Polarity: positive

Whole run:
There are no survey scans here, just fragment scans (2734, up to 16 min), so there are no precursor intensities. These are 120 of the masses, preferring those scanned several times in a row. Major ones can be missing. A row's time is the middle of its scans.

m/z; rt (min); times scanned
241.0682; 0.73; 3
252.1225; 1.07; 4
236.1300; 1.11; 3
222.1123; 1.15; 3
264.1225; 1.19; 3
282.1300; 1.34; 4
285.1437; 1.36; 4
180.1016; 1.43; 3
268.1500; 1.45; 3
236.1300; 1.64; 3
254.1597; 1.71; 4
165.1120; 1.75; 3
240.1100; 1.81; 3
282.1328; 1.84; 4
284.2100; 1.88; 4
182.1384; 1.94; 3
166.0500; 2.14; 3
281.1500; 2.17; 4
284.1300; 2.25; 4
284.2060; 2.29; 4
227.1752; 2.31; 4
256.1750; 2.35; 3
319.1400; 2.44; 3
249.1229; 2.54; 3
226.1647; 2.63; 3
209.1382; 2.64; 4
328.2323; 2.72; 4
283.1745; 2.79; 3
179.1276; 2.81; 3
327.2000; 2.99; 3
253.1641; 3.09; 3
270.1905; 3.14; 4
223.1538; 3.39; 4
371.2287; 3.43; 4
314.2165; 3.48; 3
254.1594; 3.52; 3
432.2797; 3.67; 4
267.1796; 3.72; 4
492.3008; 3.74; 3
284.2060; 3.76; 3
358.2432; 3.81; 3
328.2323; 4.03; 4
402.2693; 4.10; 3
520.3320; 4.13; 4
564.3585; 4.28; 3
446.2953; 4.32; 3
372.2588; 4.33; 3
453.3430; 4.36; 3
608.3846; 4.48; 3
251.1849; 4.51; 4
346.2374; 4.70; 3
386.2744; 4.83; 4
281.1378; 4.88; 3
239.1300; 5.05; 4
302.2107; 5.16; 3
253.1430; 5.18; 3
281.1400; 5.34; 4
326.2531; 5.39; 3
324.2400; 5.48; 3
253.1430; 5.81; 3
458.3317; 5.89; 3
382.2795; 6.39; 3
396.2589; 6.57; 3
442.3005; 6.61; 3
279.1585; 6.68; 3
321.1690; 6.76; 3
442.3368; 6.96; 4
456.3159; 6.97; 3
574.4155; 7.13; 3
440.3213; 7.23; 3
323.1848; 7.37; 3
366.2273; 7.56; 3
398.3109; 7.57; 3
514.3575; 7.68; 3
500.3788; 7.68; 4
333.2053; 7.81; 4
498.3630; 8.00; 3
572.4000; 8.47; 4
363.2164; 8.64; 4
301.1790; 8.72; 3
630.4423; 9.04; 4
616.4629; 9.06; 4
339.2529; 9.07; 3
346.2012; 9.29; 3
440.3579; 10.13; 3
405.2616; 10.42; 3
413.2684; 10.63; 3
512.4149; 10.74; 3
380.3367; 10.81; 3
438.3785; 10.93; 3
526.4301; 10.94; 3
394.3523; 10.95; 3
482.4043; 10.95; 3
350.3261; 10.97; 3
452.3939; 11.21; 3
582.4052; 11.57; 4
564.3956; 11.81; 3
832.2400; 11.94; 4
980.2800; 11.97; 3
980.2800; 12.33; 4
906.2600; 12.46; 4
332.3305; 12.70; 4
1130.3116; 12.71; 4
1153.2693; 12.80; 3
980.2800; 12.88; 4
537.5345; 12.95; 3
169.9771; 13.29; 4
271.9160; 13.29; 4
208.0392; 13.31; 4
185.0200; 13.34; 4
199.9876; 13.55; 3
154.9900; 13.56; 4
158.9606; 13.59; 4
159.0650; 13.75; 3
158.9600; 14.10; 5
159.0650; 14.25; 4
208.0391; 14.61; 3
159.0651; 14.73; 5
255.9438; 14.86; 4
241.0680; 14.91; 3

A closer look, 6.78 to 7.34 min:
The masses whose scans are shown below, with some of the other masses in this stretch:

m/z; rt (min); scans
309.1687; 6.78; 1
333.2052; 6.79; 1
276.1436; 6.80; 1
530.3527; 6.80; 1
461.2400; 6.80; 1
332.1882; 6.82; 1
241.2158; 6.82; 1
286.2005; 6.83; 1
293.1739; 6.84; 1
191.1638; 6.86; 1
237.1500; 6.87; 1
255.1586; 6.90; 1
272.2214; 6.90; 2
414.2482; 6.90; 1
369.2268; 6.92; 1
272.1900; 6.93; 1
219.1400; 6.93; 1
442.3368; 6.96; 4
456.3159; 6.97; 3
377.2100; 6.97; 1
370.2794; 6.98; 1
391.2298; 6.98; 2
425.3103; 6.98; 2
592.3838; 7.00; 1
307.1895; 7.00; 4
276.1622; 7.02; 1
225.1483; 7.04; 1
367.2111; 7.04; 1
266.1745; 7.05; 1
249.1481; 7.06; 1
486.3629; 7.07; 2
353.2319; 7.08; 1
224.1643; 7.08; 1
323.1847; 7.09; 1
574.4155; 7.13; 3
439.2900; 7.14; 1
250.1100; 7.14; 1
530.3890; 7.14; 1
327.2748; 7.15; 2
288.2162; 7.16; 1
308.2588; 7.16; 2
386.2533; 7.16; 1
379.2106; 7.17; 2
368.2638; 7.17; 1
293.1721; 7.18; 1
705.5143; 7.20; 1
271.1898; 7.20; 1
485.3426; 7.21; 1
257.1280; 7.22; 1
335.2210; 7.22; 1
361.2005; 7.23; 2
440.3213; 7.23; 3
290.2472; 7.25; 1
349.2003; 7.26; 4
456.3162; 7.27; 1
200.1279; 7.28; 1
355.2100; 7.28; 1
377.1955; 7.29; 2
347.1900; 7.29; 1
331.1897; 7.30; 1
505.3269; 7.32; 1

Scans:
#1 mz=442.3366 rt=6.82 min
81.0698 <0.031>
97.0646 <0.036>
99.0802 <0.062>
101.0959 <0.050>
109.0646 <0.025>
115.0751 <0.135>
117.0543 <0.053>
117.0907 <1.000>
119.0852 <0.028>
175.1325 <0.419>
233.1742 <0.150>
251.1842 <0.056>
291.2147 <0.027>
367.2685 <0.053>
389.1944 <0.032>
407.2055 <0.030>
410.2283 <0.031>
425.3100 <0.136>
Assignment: Likely PPG (7), CC(O)COC(C)COC(C)COC(C)COC(C)COC(C)COC(C)CO (C21H44O8, [M+NH4]+). Likely class: Organooxygen compounds.
Structure candidates for C21H44O8 [M+NH4]+, most likely first:
- PPG (7), CC(O)COC(C)COC(C)COC(C)COC(C)COC(C)COC(C)CO (0.73)
- CC(O)COCC(C)OCC(C)OCC(C)OCC(C)OCC(C)OCC(C)O (0.04)
- something else (0.23)
Peak assignments:
- 425.3100: C21H45O8+
- 367.2685: C18H39O7+
- 251.1842: C12H27O5+
- 233.1742: C12H25O4+
- 175.1325: C9H19O3+
- 117.0907: C6H13O2+
- 117.0543: C5H9O3+
- 115.0751: C6H11O2+
- 101.0959: C6H13O+
- 99.0802: C6H11O+

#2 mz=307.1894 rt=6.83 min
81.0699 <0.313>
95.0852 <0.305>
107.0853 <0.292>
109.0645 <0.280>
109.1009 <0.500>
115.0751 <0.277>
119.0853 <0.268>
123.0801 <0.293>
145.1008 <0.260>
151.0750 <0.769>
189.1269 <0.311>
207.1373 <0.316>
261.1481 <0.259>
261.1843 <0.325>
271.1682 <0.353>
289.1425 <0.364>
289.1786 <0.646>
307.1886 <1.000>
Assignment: The ion is C18H27O4+.
Peak assignments:
- 307.1886: C18H27O4+ (precursor)
- 289.1786: C18H25O3+
- 271.1682: C18H23O2+
- 261.1843: C17H25O2+
- 261.1481: C16H21O3+
- 207.1373: C13H19O2+
- 189.1269: C13H17O+
- 151.0750: C9H11O2+
- 123.0801: C8H11O+
- 119.0853: C9H11+
- 115.0751: C6H11O2+
- 109.1009: C8H13+
- 109.0645: C7H9O+
- 107.0853: C8H11+
- 95.0852: C7H11+
- 81.0699: C6H9+

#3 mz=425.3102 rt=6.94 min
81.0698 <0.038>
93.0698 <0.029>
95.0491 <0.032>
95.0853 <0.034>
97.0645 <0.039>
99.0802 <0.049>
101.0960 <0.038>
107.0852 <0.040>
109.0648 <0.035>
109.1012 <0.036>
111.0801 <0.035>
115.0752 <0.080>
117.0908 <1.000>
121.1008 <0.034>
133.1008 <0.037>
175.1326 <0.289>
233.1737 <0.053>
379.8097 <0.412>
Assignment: Appears at about the same time as scan 1, and together they fit one molecule, C21H44O8, as [M+NH4]+ there and [M+H]+ here. Likely PPG (7), CC(O)COC(C)COC(C)COC(C)COC(C)COC(C)COC(C)CO or a close isomer (C21H44O8, [M+H]+). Likely class: Organooxygen compounds.
Structure candidates for C21H44O8 [M+H]+, most likely first:
- PPG (7), CC(O)COC(C)COC(C)COC(C)COC(C)COC(C)COC(C)CO (0.40)
- OCCCOCCCOCCCOCCCOCCCOCCCOCCCO (0.04)
- something else (0.56)
Peak assignments:
- 233.1737: C12H25O4+
- 175.1326: C9H19O3+
- 117.0908: C6H13O2+
- 115.0752: C6H11O2+
- 99.0802: C6H11O+

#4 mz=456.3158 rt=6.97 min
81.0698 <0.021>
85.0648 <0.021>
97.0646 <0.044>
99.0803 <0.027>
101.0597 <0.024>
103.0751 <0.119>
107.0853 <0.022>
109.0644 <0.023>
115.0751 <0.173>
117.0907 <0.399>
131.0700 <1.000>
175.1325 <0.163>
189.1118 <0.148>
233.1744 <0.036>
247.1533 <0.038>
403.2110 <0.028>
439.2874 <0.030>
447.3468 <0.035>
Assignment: Ion C21H46NO9+, likely [M+NH4]+ of C21H42O9; structure open. Likely class: Organooxygen compounds.
Structure candidates for C21H42O9 [M+NH4]+, most likely first:
- CC(O)COC(C)COC(C)COC(C)COC(C)COC(C)COC(C)C(=O)O (in silico) (0.19)
- CC(O)COC(C)COC(C)COC(C)COC(C)COC(C)COCCC(=O)O (0.08)
- something else (0.73)
Peak assignments:
- 189.1118: C9H17O4+
- 175.1325: C9H19O3+
- 131.0700: C6H11O3+
- 117.0907: C6H13O2+
- 115.0751: C6H11O2+
- 103.0751: C5H11O2+
- 97.0646: C6H9O+

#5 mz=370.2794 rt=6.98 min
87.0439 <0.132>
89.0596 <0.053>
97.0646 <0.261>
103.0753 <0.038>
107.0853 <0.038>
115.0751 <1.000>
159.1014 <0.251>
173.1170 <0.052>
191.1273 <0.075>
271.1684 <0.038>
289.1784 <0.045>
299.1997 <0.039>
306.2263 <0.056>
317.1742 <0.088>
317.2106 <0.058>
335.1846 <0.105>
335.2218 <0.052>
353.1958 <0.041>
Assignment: Ion formula probably C17H40NO7+.
Peak assignments:
- 306.2263: C15H32NO5+
- 191.1273: C9H19O4+
- 173.1170: C9H17O3+
- 159.1014: C8H15O3+
- 115.0751: C6H11O2+
- 97.0646: C6H9O+
- 89.0596: C4H9O2+
- 87.0439: C4H7O2+

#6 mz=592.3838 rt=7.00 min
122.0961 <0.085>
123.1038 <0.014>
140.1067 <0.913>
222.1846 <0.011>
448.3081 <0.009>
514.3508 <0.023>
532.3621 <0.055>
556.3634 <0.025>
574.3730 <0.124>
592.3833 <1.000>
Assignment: The ion is C33H54NO8+.
Peak assignments:
- 592.3833: C33H54NO8+ (precursor)
- 574.3730: C33H52NO7+
- 532.3621: C31H50NO6+
- 140.1067: C8H14NO+
- 122.0961: C8H12N+

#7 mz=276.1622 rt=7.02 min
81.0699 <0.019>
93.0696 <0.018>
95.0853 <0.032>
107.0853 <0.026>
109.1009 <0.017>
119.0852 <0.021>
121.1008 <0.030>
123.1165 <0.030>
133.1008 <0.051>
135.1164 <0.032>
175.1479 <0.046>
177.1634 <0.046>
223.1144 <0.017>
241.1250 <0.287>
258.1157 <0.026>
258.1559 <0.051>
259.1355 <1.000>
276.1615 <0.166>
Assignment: The ion is C13H26NO3S+.
Peak assignments:
- 276.1615: C13H26NO3S+ (precursor)
- 259.1355: C13H23O3S+
- 241.1250: C13H21O2S+
- 177.1634: C13H21+
- 175.1479: C13H19+

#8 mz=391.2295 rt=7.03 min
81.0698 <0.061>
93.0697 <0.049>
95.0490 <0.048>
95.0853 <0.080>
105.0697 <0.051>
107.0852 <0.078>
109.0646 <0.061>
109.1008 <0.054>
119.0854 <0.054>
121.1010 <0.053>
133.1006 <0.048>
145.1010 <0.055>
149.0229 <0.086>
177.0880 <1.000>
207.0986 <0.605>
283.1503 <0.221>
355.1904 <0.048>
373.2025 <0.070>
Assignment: Likely Hexa(methoxymethyl)melamine, COCN(COC)c1nc(N(COC)COC)nc(N(COC)COC)n1 or a close isomer (C15H30N6O6, [M+H]+). Likely class: Organonitrogen compounds.
Structure candidates for C15H30N6O6 [M+H]+, most likely first:
- Hexa(methoxymethyl)melamine, COCN(COC)c1nc(N(COC)COC)nc(N(COC)COC)n1 (0.41)
- something else (0.59)
Peak assignments:
- 207.0986: C8H11N6O+
- 177.0880: C7H9N6+
- 149.0229: C8H5O3+
- 119.0854: C9H11+
- 109.1008: C8H13+
- 109.0646: C7H9O+
- 107.0852: C8H11+
- 105.0697: C8H9+
- 95.0853: C7H11+
- 95.0490: C6H7O+
- 93.0697: C7H9+
- 81.0698: C6H9+

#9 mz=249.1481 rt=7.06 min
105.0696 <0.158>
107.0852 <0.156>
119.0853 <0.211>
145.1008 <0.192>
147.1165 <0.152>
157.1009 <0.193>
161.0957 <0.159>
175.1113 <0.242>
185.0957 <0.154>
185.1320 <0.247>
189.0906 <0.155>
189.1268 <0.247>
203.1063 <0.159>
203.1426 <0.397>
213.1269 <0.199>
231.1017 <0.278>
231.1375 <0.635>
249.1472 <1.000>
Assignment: Ion C15H21O3+, likely [M+H]+ of C15H20O3; structure open. Likely class: Prenol lipids.
Peak assignments:
- 249.1472: C15H21O3+ (precursor)
- 231.1375: C15H19O2+
- 213.1269: C15H17O+
- 203.1426: C14H19O+
- 203.1063: C13H15O2+
- 189.1268: C13H17O+
- 189.0906: C12H13O2+
- 185.1320: C14H17+
- 185.0957: C13H13O+
- 175.1113: C12H15O+
- 161.0957: C11H13O+
- 157.1009: C12H13+
- 119.0853: C9H11+
- 107.0852: C8H11+
- 105.0696: C8H9+

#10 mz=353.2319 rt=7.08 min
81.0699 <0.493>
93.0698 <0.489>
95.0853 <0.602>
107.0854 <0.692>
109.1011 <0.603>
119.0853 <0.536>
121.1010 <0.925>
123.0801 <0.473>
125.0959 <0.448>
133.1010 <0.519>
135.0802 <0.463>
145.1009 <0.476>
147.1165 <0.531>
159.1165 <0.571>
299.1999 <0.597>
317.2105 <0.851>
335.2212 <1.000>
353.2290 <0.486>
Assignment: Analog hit: FA 18:2;O3 | [M+H-H2O]+ | delta +42.0106 | +C2H2O. Ion formula C20H33O5+. The formula is firmer than the structure.
Peak assignments:
- 353.2290: C20H33O5+ (precursor)
- 335.2212: C20H31O4+
- 317.2105: C20H29O3+
- 299.1999: C20H27O2+
- 135.0802: C9H11O+
- 125.0959: C8H13O+
- 123.0801: C8H11O+
- 119.0853: C9H11+
- 109.1011: C8H13+
- 107.0854: C8H11+
- 95.0853: C7H11+
- 93.0698: C7H9+
- 81.0699: C6H9+

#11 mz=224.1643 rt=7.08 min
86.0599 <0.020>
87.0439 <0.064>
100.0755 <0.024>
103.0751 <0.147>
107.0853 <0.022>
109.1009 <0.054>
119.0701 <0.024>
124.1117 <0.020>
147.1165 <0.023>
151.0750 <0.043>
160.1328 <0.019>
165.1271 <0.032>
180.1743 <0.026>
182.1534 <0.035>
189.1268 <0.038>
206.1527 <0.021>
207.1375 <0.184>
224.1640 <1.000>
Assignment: The ion is C13H22NO2+.
Peak assignments:
- 224.1640: C13H22NO2+ (precursor)
- 207.1375: C13H19O2+
- 206.1527: C13H20NO+
- 189.1268: C13H17O+
- 182.1534: C11H20NO+
- 180.1743: C12H22N+
- 165.1271: C11H17O+
- 160.1328: C8H18NO2+
- 151.0750: C9H11O2+
- 124.1117: C8H14N+
- 109.1009: C8H13+
- 107.0853: C8H11+
- 103.0751: C5H11O2+
- 100.0755: C5H10NO+
- 87.0439: C4H7O2+
- 86.0599: C4H8NO+

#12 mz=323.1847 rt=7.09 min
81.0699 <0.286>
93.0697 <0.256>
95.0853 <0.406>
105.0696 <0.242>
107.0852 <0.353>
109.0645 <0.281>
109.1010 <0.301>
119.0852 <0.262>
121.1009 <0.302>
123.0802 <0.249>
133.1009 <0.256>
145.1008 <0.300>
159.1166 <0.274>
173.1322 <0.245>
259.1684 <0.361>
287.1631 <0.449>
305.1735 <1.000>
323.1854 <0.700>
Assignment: The ion is C18H27O5+.
Peak assignments:
- 323.1854: C18H27O5+ (precursor)
- 305.1735: C18H25O4+
- 287.1631: C18H23O3+
- 259.1684: C17H23O2+
- 173.1322: C13H17+
- 123.0802: C8H11O+
- 119.0852: C9H11+
- 109.1010: C8H13+
- 109.0645: C7H9O+
- 107.0852: C8H11+
- 105.0696: C8H9+
- 95.0853: C7H11+
- 93.0697: C7H9+
- 81.0699: C6H9+

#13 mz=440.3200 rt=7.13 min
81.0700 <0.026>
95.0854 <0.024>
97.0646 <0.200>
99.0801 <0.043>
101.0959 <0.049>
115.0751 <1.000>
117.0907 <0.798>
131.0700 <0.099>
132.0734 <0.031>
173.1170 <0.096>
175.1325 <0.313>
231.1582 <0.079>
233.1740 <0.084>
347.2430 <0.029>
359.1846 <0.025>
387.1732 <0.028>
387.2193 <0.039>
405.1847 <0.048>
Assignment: Ion C21H46NO8+, likely [M+NH4]+ of C21H42O8; structure open. Likely class: Organooxygen compounds.
Structure candidates for C21H42O8 [M+NH4]+, most likely first:
- CC(O)COC(C)COC(C)COC(C)COC(C)COC(C)COCC1CO1 (in silico) (0.13)
- something else (0.87)
Peak assignments:
- 233.1740: C12H25O4+
- 231.1582: C12H23O4+
- 175.1325: C9H19O3+
- 173.1170: C9H17O3+
- 131.0700: C6H11O3+
- 117.0907: C6H13O2+
- 115.0751: C6H11O2+
- 101.0959: C6H13O+
- 99.0801: C6H11O+
- 97.0646: C6H9O+

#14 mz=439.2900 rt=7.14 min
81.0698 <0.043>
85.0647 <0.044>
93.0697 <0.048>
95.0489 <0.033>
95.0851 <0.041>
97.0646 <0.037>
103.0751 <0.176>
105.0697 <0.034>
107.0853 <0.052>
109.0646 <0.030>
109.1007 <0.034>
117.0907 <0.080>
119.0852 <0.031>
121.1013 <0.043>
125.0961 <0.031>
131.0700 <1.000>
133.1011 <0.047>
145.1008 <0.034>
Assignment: Ion C21H43O9+, likely [M+H]+ of C21H42O9; structure open. Likely class: Organooxygen compounds.
Structure candidates for C21H42O9 [M+H]+, most likely first:
- CC(O)COC(C)COC(C)COC(C)COC(C)COC(C)COC(C)C(=O)O (in silico) (0.15)
- CC(O)COC(C)COC(C)COC(C)COC(C)COC(C)COCCC(=O)O (0.09)
- something else (0.76)
Peak assignments:
- 131.0700: C6H11O3+
- 117.0907: C6H13O2+
- 107.0853: C8H11+
- 103.0751: C5H11O2+
- 95.0851: C7H11+
- 93.0697: C7H9+
- 85.0647: C5H9O+
- 81.0698: C6H9+

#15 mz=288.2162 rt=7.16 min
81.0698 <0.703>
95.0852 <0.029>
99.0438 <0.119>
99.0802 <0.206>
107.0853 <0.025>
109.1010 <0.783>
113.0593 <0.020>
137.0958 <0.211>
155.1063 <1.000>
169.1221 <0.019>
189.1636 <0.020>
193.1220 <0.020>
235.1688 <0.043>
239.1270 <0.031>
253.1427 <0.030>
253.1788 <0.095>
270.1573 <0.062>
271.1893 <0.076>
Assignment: The ion is C15H30NO4+.
Peak assignments:
- 271.1893: C15H27O4+
- 253.1788: C15H25O3+
- 235.1688: C15H23O2+
- 155.1063: C9H15O2+
- 137.0958: C9H13O+
- 109.1010: C8H13+
- 99.0802: C6H11O+
- 99.0438: C5H7O2+
- 81.0698: C6H9+

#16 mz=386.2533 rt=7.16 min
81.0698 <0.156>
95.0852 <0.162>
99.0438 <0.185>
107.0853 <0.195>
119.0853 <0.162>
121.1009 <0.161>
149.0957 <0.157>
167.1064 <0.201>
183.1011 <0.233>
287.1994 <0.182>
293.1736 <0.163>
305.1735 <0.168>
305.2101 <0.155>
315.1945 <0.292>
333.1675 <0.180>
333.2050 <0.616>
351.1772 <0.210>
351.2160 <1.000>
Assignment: Ion formula probably C20H36NO6+.
Peak assignments:
- 351.2160: C20H31O5+
- 333.2050: C20H29O4+
- 315.1945: C20H27O3+
- 305.2101: C19H29O3+
- 305.1735: C18H25O4+
- 293.1736: C17H25O4+
- 287.1994: C19H27O2+
- 183.1011: C10H15O3+
- 167.1064: C10H15O2+
- 149.0957: C10H13O+
- 119.0853: C9H11+
- 107.0853: C8H11+
- 99.0438: C5H7O2+
- 95.0852: C7H11+
- 81.0698: C6H9+

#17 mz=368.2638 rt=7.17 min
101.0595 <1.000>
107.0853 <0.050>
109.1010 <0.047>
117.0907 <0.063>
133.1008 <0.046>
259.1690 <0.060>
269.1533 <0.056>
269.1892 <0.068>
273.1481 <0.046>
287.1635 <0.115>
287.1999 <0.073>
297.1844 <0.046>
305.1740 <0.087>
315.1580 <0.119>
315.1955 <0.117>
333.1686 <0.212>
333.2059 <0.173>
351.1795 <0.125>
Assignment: Ion C17H38NO7+, likely [M+NH4]+ of C17H34O7; structure open.
Peak assignments:
- 117.0907: C6H13O2+
- 109.1010: C8H13+
- 107.0853: C8H11+
- 101.0595: C5H9O2+

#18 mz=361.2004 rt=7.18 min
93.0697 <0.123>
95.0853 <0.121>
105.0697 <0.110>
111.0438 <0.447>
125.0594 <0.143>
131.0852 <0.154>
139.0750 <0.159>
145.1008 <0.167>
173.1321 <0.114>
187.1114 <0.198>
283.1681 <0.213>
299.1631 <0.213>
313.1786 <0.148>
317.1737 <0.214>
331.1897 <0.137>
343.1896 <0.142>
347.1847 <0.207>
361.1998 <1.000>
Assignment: The ion is C21H29O5+.
Peak assignments:
- 361.1998: C21H29O5+ (precursor)
- 347.1847: C20H27O5+
- 343.1896: C21H27O4+
- 331.1897: C20H27O4+
- 317.1737: C19H25O4+
- 313.1786: C20H25O3+
- 299.1631: C19H23O3+
- 283.1681: C19H23O2+
- 187.1114: C13H15O+
- 173.1321: C13H17+
- 139.0750: C8H11O2+
- 131.0852: C10H11+
- 125.0594: C7H9O2+
- 111.0438: C6H7O2+
- 105.0697: C8H9+
- 95.0853: C7H11+
- 93.0697: C7H9+

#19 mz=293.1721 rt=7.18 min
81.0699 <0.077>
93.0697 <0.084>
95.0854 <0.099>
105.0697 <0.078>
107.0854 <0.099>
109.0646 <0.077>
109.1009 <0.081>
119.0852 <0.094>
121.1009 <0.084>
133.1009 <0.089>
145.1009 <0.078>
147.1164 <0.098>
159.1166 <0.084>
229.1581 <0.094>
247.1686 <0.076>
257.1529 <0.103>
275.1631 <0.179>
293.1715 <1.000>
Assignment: Ion C15H26NaO4+, likely [M+Na]+ of C15H26O4; structure open. Another ion of the same compound would help confirm this.
Peak assignments:
- 293.1715: C15H26NaO4+ (precursor)
- 119.0852: C9H11+
- 109.1009: C8H13+
- 109.0646: C7H9O+
- 107.0854: C8H11+
- 105.0697: C8H9+
- 95.0854: C7H11+
- 93.0697: C7H9+
- 81.0699: C6H9+

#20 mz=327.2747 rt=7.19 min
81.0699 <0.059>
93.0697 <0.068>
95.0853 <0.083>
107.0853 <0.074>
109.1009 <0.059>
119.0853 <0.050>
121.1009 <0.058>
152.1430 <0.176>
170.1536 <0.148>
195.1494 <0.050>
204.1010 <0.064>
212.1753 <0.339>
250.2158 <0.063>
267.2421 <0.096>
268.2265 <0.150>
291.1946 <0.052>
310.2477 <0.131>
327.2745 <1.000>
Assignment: Ion C17H35N4O2+, likely [M+H]+ of C17H34N4O2; structure open.
Peak assignments:
- 327.2745: C17H35N4O2+ (precursor)
- 310.2477: C17H32N3O2+
- 268.2265: C16H30NO2+
- 267.2421: C16H31N2O+
- 250.2158: C16H28NO+
- 212.1753: C11H22N3O+
- 195.1494: C11H19N2O+
- 170.1536: C10H20NO+
- 152.1430: C10H18N+
- 119.0853: C9H11+
- 109.1009: C8H13+
- 107.0853: C8H11+
- 95.0853: C7H11+
- 93.0697: C7H9+
- 81.0699: C6H9+

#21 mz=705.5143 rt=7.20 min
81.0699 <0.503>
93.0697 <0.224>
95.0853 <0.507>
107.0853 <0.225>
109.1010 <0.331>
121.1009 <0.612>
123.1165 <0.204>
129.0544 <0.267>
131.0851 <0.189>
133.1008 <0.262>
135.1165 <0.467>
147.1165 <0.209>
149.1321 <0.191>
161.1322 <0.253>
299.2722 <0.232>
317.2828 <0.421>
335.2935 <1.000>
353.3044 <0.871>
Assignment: Tentative formulas, best first: C38H73O11+, score 0.77. If right, neutral C38H72O11, [M+H]+. Assuming C38H73O11+: peaks explained: 353.3044 C22H41O3+, 335.2935 C22H39O2+, 317.2828 C22H37O+, 299.2722 C22H35+, 161.1322 C12H17+, 149.1321 C11H17+, 135.1165 C10H15+, 131.0851 C10H11+, 129.0544 C6H9O3+, 123.1165 C9H15+, 109.1010 C8H13+, 107.0853 C8H11+, 95.0853 C7H11+, 93.0697 C7H9+, 81.0699 C6H9+. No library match.

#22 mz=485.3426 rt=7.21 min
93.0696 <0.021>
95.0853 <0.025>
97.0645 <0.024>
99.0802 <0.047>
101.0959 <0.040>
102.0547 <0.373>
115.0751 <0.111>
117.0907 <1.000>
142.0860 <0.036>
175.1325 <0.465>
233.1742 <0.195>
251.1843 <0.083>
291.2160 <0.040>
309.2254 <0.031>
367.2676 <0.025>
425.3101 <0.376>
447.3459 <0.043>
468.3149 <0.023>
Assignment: Ion formula probably C22H49N2O9+.
Peak assignments:
- 425.3101: C21H45O8+
- 251.1843: C12H27O5+
- 233.1742: C12H25O4+
- 175.1325: C9H19O3+
- 117.0907: C6H13O2+
- 115.0751: C6H11O2+
- 102.0547: C4H8NO2+
- 101.0959: C6H13O+
- 99.0802: C6H11O+

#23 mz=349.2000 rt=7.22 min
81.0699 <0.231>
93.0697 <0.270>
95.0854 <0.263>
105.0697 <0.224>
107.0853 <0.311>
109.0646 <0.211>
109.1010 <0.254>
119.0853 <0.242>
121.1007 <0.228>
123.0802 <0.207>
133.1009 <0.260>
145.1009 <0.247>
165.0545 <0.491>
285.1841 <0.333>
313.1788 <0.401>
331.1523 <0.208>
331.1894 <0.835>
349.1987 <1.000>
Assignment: Ion C20H29O5+, likely [M+H]+ of C20H28O5; structure open.
Peak assignments:
- 349.1987: C20H29O5+ (precursor)
- 331.1894: C20H27O4+
- 313.1788: C20H25O3+
- 285.1841: C19H25O2+
- 165.0545: C9H9O3+
- 123.0802: C8H11O+
- 119.0853: C9H11+
- 109.1010: C8H13+
- 109.0646: C7H9O+
- 107.0853: C8H11+
- 105.0697: C8H9+
- 95.0854: C7H11+
- 93.0697: C7H9+
- 81.0699: C6H9+

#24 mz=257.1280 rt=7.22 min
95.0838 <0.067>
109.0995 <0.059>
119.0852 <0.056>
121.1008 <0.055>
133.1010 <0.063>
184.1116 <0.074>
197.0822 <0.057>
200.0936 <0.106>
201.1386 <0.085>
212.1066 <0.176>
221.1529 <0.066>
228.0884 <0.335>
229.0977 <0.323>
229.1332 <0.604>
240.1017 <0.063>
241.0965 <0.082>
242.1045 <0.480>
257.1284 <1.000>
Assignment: The ion is C15H17N2O2+.
Peak assignments:
- 257.1284: C15H17N2O2+ (precursor)
- 242.1045: C14H14N2O2+•
- 241.0965: C14H13N2O2+
- 240.1017: C15H14NO2+
- 229.1332: C14H17N2O+
- 229.0977: C13H13N2O2+
- 228.0884: C13H12N2O2+•
- 212.1066: C14H14NO+
- 201.1386: C13H17N2+
- 200.0936: C12H12N2O+•
- 184.1116: C13H14N+
- 119.0852: C9H11+

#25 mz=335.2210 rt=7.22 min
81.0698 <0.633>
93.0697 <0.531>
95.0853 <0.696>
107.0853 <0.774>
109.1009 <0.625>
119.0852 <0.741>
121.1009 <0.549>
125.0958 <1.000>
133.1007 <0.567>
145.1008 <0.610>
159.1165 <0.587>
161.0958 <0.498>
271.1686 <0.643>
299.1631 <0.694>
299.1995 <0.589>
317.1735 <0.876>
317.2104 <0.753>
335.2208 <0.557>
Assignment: The ion is C20H31O4+.
Peak assignments:
- 335.2208: C20H31O4+ (precursor)
- 317.2104: C20H29O3+
- 299.1995: C20H27O2+
- 271.1686: C18H23O2+
- 161.0958: C11H13O+
- 125.0958: C8H13O+
- 119.0852: C9H11+
- 109.1009: C8H13+
- 107.0853: C8H11+
- 95.0853: C7H11+
- 93.0697: C7H9+
- 81.0698: C6H9+

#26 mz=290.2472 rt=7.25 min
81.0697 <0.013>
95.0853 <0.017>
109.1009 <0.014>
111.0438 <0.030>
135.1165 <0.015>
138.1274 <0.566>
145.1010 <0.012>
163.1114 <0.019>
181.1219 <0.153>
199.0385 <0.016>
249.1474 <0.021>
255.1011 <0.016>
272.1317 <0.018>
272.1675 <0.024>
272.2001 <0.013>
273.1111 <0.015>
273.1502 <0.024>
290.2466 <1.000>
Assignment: The ion is C19H32NO+. This scan alone may not settle the call.
Peak assignments:
- 290.2466: C19H32NO+ (precursor)
- 138.1274: C9H16N+

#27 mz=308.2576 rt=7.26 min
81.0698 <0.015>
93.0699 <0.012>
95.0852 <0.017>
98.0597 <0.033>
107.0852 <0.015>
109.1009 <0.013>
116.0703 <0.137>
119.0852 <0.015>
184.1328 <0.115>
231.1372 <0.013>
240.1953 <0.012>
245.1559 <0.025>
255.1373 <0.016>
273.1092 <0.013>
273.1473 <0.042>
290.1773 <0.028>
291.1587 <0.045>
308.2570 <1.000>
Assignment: Ion formula probably C19H34NO2+. This scan alone may not settle the call.
Peak assignments:
- 308.2570: C19H34NO2+ (precursor)
- 240.1953: C14H26NO2+
- 184.1328: C10H18NO2+
- 119.0852: C9H11+
- 116.0703: C5H10NO2+
- 109.1009: C8H13+
- 107.0852: C8H11+
- 98.0597: C5H8NO+
- 95.0852: C7H11+
- 93.0699: C7H9+
- 81.0698: C6H9+

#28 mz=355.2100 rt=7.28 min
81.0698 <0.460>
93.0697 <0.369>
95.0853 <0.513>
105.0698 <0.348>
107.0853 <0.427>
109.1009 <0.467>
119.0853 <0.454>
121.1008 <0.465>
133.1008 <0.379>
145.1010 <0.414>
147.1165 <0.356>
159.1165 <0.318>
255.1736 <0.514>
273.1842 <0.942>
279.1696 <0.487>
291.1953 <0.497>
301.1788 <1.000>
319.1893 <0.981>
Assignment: Ion formula probably C19H31O6+. Another ion of the same compound would help confirm this.
Peak assignments:
- 319.1893: C19H27O4+
- 301.1788: C19H25O3+
- 291.1953: C18H27O3+
- 273.1842: C18H25O2+
- 255.1736: C18H23O+
- 119.0853: C9H11+
- 109.1009: C8H13+
- 107.0853: C8H11+
- 105.0698: C8H9+
- 95.0853: C7H11+
- 93.0697: C7H9+
- 81.0698: C6H9+

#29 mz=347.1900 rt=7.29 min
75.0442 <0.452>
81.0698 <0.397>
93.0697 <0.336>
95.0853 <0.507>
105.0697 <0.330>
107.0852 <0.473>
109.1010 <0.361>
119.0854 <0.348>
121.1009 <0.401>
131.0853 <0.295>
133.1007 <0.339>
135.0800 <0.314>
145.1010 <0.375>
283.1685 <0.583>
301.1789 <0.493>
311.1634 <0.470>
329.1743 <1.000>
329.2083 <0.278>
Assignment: Likely calcium adduct ion: CaC16H34NO2Cl+.

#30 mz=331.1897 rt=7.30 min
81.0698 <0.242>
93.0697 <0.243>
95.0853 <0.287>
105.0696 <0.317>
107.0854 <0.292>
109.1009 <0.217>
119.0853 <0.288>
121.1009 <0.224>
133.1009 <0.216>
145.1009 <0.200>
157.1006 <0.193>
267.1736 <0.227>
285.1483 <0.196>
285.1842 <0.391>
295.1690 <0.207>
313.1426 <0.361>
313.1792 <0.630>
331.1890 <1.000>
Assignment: The ion is C20H27O4+.
Peak assignments:
- 331.1890: C20H27O4+ (precursor)
- 313.1792: C20H25O3+
- 295.1690: C20H23O2+
- 285.1842: C19H25O2+
- 285.1483: C18H21O3+
- 267.1736: C19H23O+
- 157.1006: C12H13+
- 119.0853: C9H11+
- 109.1009: C8H13+
- 107.0854: C8H11+
- 105.0696: C8H9+
- 95.0853: C7H11+
- 93.0697: C7H9+
- 81.0698: C6H9+

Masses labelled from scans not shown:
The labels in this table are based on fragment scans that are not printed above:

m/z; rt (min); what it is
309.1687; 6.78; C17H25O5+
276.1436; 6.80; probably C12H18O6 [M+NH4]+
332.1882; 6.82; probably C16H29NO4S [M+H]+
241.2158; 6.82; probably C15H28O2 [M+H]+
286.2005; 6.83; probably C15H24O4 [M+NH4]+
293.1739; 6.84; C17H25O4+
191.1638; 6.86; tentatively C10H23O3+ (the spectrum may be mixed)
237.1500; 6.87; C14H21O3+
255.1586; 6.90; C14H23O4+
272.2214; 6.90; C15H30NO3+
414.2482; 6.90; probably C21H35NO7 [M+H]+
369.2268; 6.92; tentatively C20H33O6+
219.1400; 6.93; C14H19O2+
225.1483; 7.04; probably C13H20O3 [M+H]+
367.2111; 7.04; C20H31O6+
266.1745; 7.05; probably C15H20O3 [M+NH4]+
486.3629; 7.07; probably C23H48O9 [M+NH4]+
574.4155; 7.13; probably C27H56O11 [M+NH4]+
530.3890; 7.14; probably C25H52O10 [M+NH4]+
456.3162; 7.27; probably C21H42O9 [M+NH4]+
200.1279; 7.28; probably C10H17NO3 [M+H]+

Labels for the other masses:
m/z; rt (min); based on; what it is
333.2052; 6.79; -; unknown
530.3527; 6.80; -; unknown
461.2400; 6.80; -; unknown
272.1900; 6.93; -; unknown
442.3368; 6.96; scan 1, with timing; probably [M+NH4]+ of the molecule that gives 425.3103 (likely PPG (7) or an isomer), usually a lab contaminant
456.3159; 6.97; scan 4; probably C21H42O9 [M+NH4]+
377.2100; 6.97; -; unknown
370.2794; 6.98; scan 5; tentatively C17H40NO7+
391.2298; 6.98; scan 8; likely Hexa(methoxymethyl)melamine or an isomer, C15H30N6O6 [M+H]+, usually a lab contaminant
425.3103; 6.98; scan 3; likely PPG (7) or an isomer, C21H44O8 [M+H]+, usually a lab contaminant
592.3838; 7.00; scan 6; C33H54NO8+
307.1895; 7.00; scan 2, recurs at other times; C18H27O4+ (perhaps background, or a peak's tail)
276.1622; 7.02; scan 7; C13H26NO3S+
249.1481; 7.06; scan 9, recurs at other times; probably C15H20O3 [M+H]+ (perhaps background, or a peak's tail)
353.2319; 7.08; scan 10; C20H33O5+
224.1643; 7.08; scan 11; C13H22NO2+
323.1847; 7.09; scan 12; C18H27O5+
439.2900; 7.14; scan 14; probably C21H42O9 [M+H]+
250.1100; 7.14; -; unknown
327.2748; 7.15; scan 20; probably C17H34N4O2 [M+H]+
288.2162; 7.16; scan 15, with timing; probably [M+NH4]+ of the molecule that gives 293.1721 (C15H26O4)
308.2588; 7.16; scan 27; tentatively C19H34NO2+
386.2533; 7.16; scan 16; tentatively C20H36NO6+
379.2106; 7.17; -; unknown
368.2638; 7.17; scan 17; probably C17H34O7 [M+NH4]+
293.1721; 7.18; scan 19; probably C15H26O4 [M+Na]+
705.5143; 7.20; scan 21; unknown
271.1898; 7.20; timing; probably [M+H]+ of the molecule that gives 293.1721 (C15H26O4)
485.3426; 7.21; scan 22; tentatively C22H49N2O9+
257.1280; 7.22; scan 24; C15H17N2O2+
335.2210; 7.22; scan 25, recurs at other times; C20H31O4+ (perhaps background, or a peak's tail)
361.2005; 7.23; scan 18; C21H29O5+
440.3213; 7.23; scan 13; probably C21H42O8 [M+NH4]+
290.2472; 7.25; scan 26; probably C19H32NO+
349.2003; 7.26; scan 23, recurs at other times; probably C20H28O5 [M+H]+ (perhaps background, or a peak's tail)
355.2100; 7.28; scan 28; tentatively C19H31O6+
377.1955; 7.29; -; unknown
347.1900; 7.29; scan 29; probably a calcium adduct ion
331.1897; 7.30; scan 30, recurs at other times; C20H27O4+ (perhaps background, or a peak's tail)
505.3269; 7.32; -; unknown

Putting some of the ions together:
- At 6.98 min, 2 masses probably come from one molecule, likely PPG (7) or an isomer (C21H44O8), usually a lab contaminant: 425.3103 [M+H]+ and 442.3368 [M+NH4]+.
- At 7.18 min, 3 masses probably come from one molecule, C15H26O4: 293.1721 [M+Na]+, 271.1898 [M+H]+ and 288.2162 [M+NH4]+.